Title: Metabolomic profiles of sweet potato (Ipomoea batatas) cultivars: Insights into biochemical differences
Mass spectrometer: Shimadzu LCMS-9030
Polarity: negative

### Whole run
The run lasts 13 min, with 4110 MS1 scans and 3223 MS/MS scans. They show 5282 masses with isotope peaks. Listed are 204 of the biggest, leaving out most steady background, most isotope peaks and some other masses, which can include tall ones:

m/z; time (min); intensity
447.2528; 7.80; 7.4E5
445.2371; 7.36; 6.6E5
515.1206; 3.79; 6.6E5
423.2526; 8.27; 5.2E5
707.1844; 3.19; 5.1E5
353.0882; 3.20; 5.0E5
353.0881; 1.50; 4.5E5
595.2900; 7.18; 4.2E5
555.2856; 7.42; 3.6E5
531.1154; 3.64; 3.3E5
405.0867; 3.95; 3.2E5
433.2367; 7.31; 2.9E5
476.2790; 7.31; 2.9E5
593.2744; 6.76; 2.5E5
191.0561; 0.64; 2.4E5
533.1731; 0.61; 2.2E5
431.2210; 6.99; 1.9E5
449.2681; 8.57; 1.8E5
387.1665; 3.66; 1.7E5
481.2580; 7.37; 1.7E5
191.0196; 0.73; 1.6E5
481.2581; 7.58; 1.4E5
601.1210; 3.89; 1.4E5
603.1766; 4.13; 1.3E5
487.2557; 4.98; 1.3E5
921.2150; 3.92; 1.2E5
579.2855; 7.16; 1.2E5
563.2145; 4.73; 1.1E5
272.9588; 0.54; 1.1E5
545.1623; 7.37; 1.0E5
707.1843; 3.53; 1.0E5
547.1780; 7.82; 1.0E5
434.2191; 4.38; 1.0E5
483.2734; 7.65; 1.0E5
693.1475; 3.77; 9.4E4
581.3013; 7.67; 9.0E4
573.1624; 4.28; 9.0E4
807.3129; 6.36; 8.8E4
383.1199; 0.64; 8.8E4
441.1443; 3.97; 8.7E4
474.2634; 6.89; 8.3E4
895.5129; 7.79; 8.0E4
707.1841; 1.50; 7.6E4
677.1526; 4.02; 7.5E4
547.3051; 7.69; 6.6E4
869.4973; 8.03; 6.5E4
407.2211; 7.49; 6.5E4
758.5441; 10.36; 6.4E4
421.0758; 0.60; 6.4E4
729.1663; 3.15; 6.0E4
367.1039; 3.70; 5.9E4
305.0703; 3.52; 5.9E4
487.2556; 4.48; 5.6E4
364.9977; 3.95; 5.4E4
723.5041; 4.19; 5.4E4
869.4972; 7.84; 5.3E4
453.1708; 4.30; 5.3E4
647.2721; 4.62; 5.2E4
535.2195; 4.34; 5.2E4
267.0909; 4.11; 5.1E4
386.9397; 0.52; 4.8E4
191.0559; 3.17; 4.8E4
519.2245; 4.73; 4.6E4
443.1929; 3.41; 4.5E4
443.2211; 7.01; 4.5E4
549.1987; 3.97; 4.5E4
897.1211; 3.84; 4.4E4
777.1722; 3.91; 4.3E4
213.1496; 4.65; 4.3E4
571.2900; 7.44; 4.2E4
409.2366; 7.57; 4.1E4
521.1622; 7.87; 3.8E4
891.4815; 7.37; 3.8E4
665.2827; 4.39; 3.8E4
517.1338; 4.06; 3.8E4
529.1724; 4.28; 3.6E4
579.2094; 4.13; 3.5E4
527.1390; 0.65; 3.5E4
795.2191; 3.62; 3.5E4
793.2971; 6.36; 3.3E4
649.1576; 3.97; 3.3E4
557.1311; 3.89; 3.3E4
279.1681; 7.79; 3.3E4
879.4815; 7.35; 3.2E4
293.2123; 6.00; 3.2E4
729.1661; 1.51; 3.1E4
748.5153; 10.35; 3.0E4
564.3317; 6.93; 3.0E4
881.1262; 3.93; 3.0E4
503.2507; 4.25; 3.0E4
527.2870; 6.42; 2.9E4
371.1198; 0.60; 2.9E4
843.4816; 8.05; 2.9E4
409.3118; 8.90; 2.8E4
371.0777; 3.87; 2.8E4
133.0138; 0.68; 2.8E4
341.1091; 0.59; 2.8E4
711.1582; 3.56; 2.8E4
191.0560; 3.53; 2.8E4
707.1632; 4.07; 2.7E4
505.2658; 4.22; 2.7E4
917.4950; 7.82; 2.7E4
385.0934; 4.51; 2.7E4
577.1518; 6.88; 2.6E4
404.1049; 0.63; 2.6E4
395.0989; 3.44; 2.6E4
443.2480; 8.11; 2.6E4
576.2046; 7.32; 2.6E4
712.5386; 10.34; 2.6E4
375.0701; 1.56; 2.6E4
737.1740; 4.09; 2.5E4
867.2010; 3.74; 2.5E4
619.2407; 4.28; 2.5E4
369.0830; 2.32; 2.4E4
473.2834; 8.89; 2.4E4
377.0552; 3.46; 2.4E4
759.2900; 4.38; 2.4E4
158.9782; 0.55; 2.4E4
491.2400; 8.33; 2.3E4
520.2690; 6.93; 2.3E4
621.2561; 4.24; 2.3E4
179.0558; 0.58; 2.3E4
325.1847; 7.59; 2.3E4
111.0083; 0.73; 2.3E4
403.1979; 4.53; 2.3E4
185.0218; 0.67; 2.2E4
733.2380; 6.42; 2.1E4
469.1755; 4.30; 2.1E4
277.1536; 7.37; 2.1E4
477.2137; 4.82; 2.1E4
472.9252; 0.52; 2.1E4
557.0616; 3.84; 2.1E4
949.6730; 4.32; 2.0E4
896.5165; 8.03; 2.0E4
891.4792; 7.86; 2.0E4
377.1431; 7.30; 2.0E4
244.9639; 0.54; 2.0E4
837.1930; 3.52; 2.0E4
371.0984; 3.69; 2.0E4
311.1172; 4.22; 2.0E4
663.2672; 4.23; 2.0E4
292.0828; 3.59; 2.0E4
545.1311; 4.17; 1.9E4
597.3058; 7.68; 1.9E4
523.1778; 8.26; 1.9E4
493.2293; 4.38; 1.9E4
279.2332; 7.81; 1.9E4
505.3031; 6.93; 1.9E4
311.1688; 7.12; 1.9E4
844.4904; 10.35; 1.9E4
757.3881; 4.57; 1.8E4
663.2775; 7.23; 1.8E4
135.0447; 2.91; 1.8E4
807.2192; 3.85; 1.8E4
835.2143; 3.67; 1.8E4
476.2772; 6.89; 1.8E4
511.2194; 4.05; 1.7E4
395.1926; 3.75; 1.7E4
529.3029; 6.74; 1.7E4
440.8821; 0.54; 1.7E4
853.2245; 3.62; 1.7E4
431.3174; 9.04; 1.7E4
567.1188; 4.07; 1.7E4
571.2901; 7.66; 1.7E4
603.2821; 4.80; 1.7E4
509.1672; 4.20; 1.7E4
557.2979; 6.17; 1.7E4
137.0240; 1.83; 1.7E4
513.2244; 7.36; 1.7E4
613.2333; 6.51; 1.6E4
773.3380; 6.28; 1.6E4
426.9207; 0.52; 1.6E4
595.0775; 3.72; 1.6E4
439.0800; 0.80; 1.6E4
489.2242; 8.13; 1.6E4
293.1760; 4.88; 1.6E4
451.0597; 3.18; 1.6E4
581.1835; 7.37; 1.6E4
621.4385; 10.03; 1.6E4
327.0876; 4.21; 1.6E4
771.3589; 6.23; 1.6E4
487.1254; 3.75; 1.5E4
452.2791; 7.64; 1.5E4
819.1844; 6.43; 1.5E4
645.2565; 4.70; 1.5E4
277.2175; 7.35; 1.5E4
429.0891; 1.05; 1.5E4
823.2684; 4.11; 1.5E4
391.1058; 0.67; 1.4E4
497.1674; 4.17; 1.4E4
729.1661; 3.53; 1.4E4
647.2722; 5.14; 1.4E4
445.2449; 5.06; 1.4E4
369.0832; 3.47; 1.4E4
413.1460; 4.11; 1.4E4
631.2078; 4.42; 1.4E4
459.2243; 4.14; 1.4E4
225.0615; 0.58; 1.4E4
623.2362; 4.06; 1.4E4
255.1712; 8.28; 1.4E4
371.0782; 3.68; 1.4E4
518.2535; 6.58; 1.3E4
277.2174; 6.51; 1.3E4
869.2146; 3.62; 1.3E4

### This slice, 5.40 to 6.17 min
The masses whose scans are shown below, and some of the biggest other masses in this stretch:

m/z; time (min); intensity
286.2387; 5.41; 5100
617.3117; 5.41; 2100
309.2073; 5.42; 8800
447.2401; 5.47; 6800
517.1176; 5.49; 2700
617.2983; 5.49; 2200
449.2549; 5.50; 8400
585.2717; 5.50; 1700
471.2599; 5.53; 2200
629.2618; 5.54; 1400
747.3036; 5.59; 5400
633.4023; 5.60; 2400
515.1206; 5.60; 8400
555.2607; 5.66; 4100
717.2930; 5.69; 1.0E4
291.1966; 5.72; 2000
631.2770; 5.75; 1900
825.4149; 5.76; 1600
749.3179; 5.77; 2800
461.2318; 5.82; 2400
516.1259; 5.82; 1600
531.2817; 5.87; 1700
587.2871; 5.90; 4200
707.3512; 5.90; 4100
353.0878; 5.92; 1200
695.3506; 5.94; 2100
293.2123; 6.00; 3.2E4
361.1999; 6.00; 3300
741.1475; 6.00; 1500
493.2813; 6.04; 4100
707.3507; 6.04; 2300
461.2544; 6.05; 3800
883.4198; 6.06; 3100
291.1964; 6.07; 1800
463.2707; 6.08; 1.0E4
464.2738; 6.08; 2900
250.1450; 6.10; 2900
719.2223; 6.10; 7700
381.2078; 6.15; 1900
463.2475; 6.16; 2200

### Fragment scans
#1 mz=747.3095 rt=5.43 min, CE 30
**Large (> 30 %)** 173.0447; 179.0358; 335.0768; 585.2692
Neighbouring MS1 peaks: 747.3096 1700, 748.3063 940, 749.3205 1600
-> Ion formula probably C34H51O18-.
Peaks:
173.0447 C7H9O5-
335.0768 C16H15O8-
585.2692 C32H41O10-

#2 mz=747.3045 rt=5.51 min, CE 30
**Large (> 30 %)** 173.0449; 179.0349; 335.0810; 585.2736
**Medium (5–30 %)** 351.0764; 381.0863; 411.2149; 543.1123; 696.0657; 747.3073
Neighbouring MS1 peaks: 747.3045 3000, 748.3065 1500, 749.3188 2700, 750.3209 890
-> Candidate ion formulas, none certain: C42H43N4O9- 0.14.

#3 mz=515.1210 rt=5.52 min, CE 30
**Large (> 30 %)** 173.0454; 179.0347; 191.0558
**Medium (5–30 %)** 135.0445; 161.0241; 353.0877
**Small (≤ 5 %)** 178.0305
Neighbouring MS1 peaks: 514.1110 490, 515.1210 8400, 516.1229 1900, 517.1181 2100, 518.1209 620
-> Likely 3,4-di-O-caffeoylquinic acid, O=C(C=Cc1ccc(O)c(O)c1)OC1CC(O)(C(=O)O)CC(O)C1OC(=O)C=Cc1ccc(O)c(O)c1 (C25H24O12, [M-H]-). Likely class: Organooxygen compounds.
Structure candidates for C25H24O12 [M-H]-, most likely first:
3,4-di-O-caffeoylquinic acid, O=C(C=Cc1ccc(O)c(O)c1)OC1CC(O)(C(=O)O)CC(O)C1OC(=O)C=Cc1ccc(O)c(O)c1, p=0.70
Isochlorogenic acid A, O=C(C=Cc1ccc(O)c(O)c1)OC1CC(O)(C(=O)O)CC(OC(=O)C=Cc2ccc(O)c(O)c2)C1O, p=0.05
none of these, p=0.25
Peaks:
135.0445 C8H7O2- (*C=Cc1ccc(O)c(O)c1)
161.0241 C9H5O3- (*C(=O)C=Cc1ccc(O)c(O)c1)
173.0454 C7H9O5-
179.0347 C9H7O4- caffeate
191.0558 C7H11O6- quinate
353.0877 C16H17O9-

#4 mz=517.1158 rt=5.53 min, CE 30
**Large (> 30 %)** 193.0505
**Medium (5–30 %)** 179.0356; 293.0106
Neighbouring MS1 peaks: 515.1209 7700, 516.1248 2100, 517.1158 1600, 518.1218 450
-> Ion formula probably C28H21O10-.
Peaks:
193.0505 C10H9O4-

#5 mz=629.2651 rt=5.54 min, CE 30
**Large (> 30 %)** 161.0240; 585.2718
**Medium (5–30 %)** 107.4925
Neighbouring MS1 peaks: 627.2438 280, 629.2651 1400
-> Ion formula probably C34H37N4O8-.
Structure candidates for C34H38N4O8 [M-H]-, most likely first:
Brassica napus non-fluorescent chlorophyll catabolite 3, C=CC1=C(C)C(Cc2[nH]c(C3c4[nH]c(Cc5[nH]c(C=O)c(C)c5CCO)c(C)c4C(=O)C3C(=O)O)c(CCC(=O)O)c2C)NC1=O, p=0.12
Cittilin A, CCC(C)C1NC(=O)C(N)Cc2ccc(OC)c(c2)-c2cc3cc(c2O)Oc2ccc(cc2)CC(C(=O)O)NC(=O)C(C3)NC1=O, p=0.04
none of these, p=0.84
Peaks:
161.0240 C9H5O3-
585.2718 C33H37N4O6- (CO2 lost)

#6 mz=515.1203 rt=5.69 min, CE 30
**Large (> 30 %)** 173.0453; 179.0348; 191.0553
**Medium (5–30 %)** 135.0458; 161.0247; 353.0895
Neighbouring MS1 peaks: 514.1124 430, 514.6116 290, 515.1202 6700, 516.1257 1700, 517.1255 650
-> Likely 3,4-di-O-caffeoylquinic acid, O=C(C=Cc1ccc(O)c(O)c1)OC1CC(O)(C(=O)O)CC(O)C1OC(=O)C=Cc1ccc(O)c(O)c1 (C25H24O12, [M-H]-). Likely class: Organooxygen compounds.
Structure candidates for C25H24O12 [M-H]-, most likely first:
3,4-di-O-caffeoylquinic acid, O=C(C=Cc1ccc(O)c(O)c1)OC1CC(O)(C(=O)O)CC(O)C1OC(=O)C=Cc1ccc(O)c(O)c1, p=0.70
Isochlorogenic acid A, O=C(C=Cc1ccc(O)c(O)c1)OC1CC(O)(C(=O)O)CC(OC(=O)C=Cc2ccc(O)c(O)c2)C1O, p=0.05
none of these, p=0.25
Peaks:
135.0458 C8H7O2- (*C=Cc1ccc(O)c(O)c1)
161.0247 C9H5O3- (*C(=O)C=Cc1ccc(O)c(O)c1)
173.0453 C7H9O5-
179.0348 C9H7O4- caffeate
191.0553 C7H11O6- quinate

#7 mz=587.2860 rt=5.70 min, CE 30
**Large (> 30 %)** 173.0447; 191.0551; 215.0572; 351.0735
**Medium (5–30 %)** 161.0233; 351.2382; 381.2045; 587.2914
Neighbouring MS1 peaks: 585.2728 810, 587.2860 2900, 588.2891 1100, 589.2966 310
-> Ion formula probably C32H43O10-. A better scan would help confirm this.
Peaks:
161.0233 C9H5O3-
173.0447 C7H9O5-
191.0551 C7H11O6-
351.2382 C17H35O7-
587.2914 C32H43O10- (precursor)

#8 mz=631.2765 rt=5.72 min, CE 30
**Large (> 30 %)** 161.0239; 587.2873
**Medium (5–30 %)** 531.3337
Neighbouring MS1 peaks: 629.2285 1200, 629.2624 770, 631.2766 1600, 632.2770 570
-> Ion formula probably C33H43O12-.
Peaks:
161.0239 C9H5O3-
587.2873 C32H43O10- (CO2 lost)

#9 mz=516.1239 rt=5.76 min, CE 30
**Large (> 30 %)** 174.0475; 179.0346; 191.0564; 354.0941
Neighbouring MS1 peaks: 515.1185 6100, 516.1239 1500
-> Likely 3,4-di-O-caffeoylquinic acid, O=C(C=Cc1ccc(O)c(O)c1)OC1CC(O)(C(=O)O)CC(O)C1OC(=O)C=Cc1ccc(O)c(O)c1 (C25H24O12, [M-H]-). Likely class: Organooxygen compounds. The selected precursor is its M+1 isotope peak.

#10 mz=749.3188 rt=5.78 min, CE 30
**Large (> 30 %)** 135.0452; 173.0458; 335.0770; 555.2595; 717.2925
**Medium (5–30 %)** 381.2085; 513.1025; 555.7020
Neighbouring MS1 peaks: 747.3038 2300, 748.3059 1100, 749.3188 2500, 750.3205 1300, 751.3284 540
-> Candidate ion formulas, none certain: C41H49O13- 0.74. Top candidate: [M-H]- of C41H50O13. Assuming C41H49O13-: assigned product ions: 717.2925 C40H45O12-, 555.2595 C31H39O9-, 513.1025 C25H21O12-, 335.0770 C16H15O8-, 173.0458 C7H9O5-, 135.0452 C8H7O2-.

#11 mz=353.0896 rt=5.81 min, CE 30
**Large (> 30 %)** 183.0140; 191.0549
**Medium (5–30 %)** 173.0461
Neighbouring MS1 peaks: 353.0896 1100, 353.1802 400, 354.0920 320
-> The ion is C16H17O9-. May be an in-source fragment.
Peaks:
173.0461 C7H9O5-
183.0140 C4H7O8-
191.0549 C7H11O6-

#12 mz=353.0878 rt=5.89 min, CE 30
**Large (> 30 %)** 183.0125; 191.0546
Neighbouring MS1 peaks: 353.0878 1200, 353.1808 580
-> The ion is C16H17O9-. A better scan would help confirm this.

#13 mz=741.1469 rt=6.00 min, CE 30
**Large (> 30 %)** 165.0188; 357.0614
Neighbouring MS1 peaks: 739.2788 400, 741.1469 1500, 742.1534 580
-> Tentatively O=C(O)c1ccc(C(=O)OCCOC(=O)c2ccc(C(=O)OCCOC(=O)c3ccc(C(=O)OCCOC(=O)c4ccc(C(=O)O)cc4)cc3)cc2)cc1 (C38H30O16, [M-H]-). A better scan would help confirm this.
Structure candidates for C38H30O16 [M-H]-, most likely first:
O=C(O)c1ccc(C(=O)OCCOC(=O)c2ccc(C(=O)OCCOC(=O)c3ccc(C(=O)OCCOC(=O)c4ccc(C(=O)O)cc4)cc3)cc2)cc1, p=0.51
none of these, p=0.49
Peaks:
165.0188 C8H5O4-
357.0614 C18H13O8-

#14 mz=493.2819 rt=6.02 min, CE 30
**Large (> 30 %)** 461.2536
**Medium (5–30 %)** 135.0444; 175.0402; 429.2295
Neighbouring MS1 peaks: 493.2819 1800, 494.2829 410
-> Ion C27H41O8-, likely [M-H]- of C27H42O8; structure open.
Peaks:
135.0444 C8H7O2-
175.0402 C10H7O3-
461.2536 C26H37O7- (CH4O lost)

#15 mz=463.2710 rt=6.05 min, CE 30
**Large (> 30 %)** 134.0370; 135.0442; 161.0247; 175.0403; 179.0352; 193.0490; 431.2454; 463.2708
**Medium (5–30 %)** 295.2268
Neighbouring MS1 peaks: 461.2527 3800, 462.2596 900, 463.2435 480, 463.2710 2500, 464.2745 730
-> Ion formula probably C26H39O7-. A better scan would help confirm this.
Peaks:
134.0370 C8H6O2-•
135.0442 C8H7O2-
161.0247 C9H5O3-
175.0403 C10H7O3-
179.0352 C9H7O4-
295.2268 C18H31O3-
463.2708 C26H39O7- (precursor)

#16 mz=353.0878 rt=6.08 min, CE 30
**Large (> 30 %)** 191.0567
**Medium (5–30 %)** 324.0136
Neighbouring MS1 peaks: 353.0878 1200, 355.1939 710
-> The ion is C16H17O9-. A better scan would help confirm this.

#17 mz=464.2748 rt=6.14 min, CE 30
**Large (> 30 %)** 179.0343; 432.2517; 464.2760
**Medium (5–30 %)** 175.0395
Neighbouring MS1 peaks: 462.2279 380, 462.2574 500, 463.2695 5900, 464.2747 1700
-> Ion formula probably C26H39O7-. The selected precursor is its M+1 isotope peak.

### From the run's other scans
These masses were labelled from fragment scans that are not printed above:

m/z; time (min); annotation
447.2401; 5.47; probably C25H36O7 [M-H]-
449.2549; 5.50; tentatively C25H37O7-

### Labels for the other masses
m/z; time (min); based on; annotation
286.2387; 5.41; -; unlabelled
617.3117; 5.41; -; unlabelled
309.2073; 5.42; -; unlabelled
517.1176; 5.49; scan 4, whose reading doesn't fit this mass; unlabelled
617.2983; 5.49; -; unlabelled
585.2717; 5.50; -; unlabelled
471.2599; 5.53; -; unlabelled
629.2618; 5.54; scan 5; tentatively C34H37N4O8-
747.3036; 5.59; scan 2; unlabelled
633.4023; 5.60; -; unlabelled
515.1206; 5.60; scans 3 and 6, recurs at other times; likely 3,4-di-O-caffeoylquinic acid, C25H24O12 [M-H]- (perhaps background, or a peak's tail)
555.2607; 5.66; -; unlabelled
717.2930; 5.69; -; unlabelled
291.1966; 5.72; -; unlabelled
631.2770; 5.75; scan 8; tentatively C33H43O12-
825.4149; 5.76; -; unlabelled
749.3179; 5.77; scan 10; unlabelled
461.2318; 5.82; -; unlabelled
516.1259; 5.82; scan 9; perhaps an isotope peak of C25H23O12-
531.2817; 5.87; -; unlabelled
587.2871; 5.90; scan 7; tentatively C32H43O10-
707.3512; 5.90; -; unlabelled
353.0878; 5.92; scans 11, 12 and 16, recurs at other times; C16H17O9- (perhaps background, or a peak's tail)
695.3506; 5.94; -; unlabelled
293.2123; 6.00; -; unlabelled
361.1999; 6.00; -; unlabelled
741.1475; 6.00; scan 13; tentatively O=C(O)c1ccc(C(=O)OCCOC(=O)c2ccc(C(=O)OCCOC(=O)c3ccc(C(=O)OCCOC(=O)c4ccc(C(=O)O)cc4)cc3)cc2)cc1, C38H30O16 [M-H]-, usually a lab contaminant
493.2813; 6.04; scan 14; probably C27H42O8 [M-H]-
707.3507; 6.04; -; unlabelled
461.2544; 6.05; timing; probably an in-source fragment of the molecule that gives 493.2813 (C27H42O8)
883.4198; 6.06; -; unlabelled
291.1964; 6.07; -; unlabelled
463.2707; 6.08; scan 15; tentatively C26H39O7-
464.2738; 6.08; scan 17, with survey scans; probably an isotope peak of 463.2707
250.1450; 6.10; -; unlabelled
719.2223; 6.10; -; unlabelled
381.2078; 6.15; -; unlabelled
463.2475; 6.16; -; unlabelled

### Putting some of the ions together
- At 6.04 min, 2 masses probably come from one molecule, C27H42O8: 493.2813 [M-H]- and 461.2544 fragment.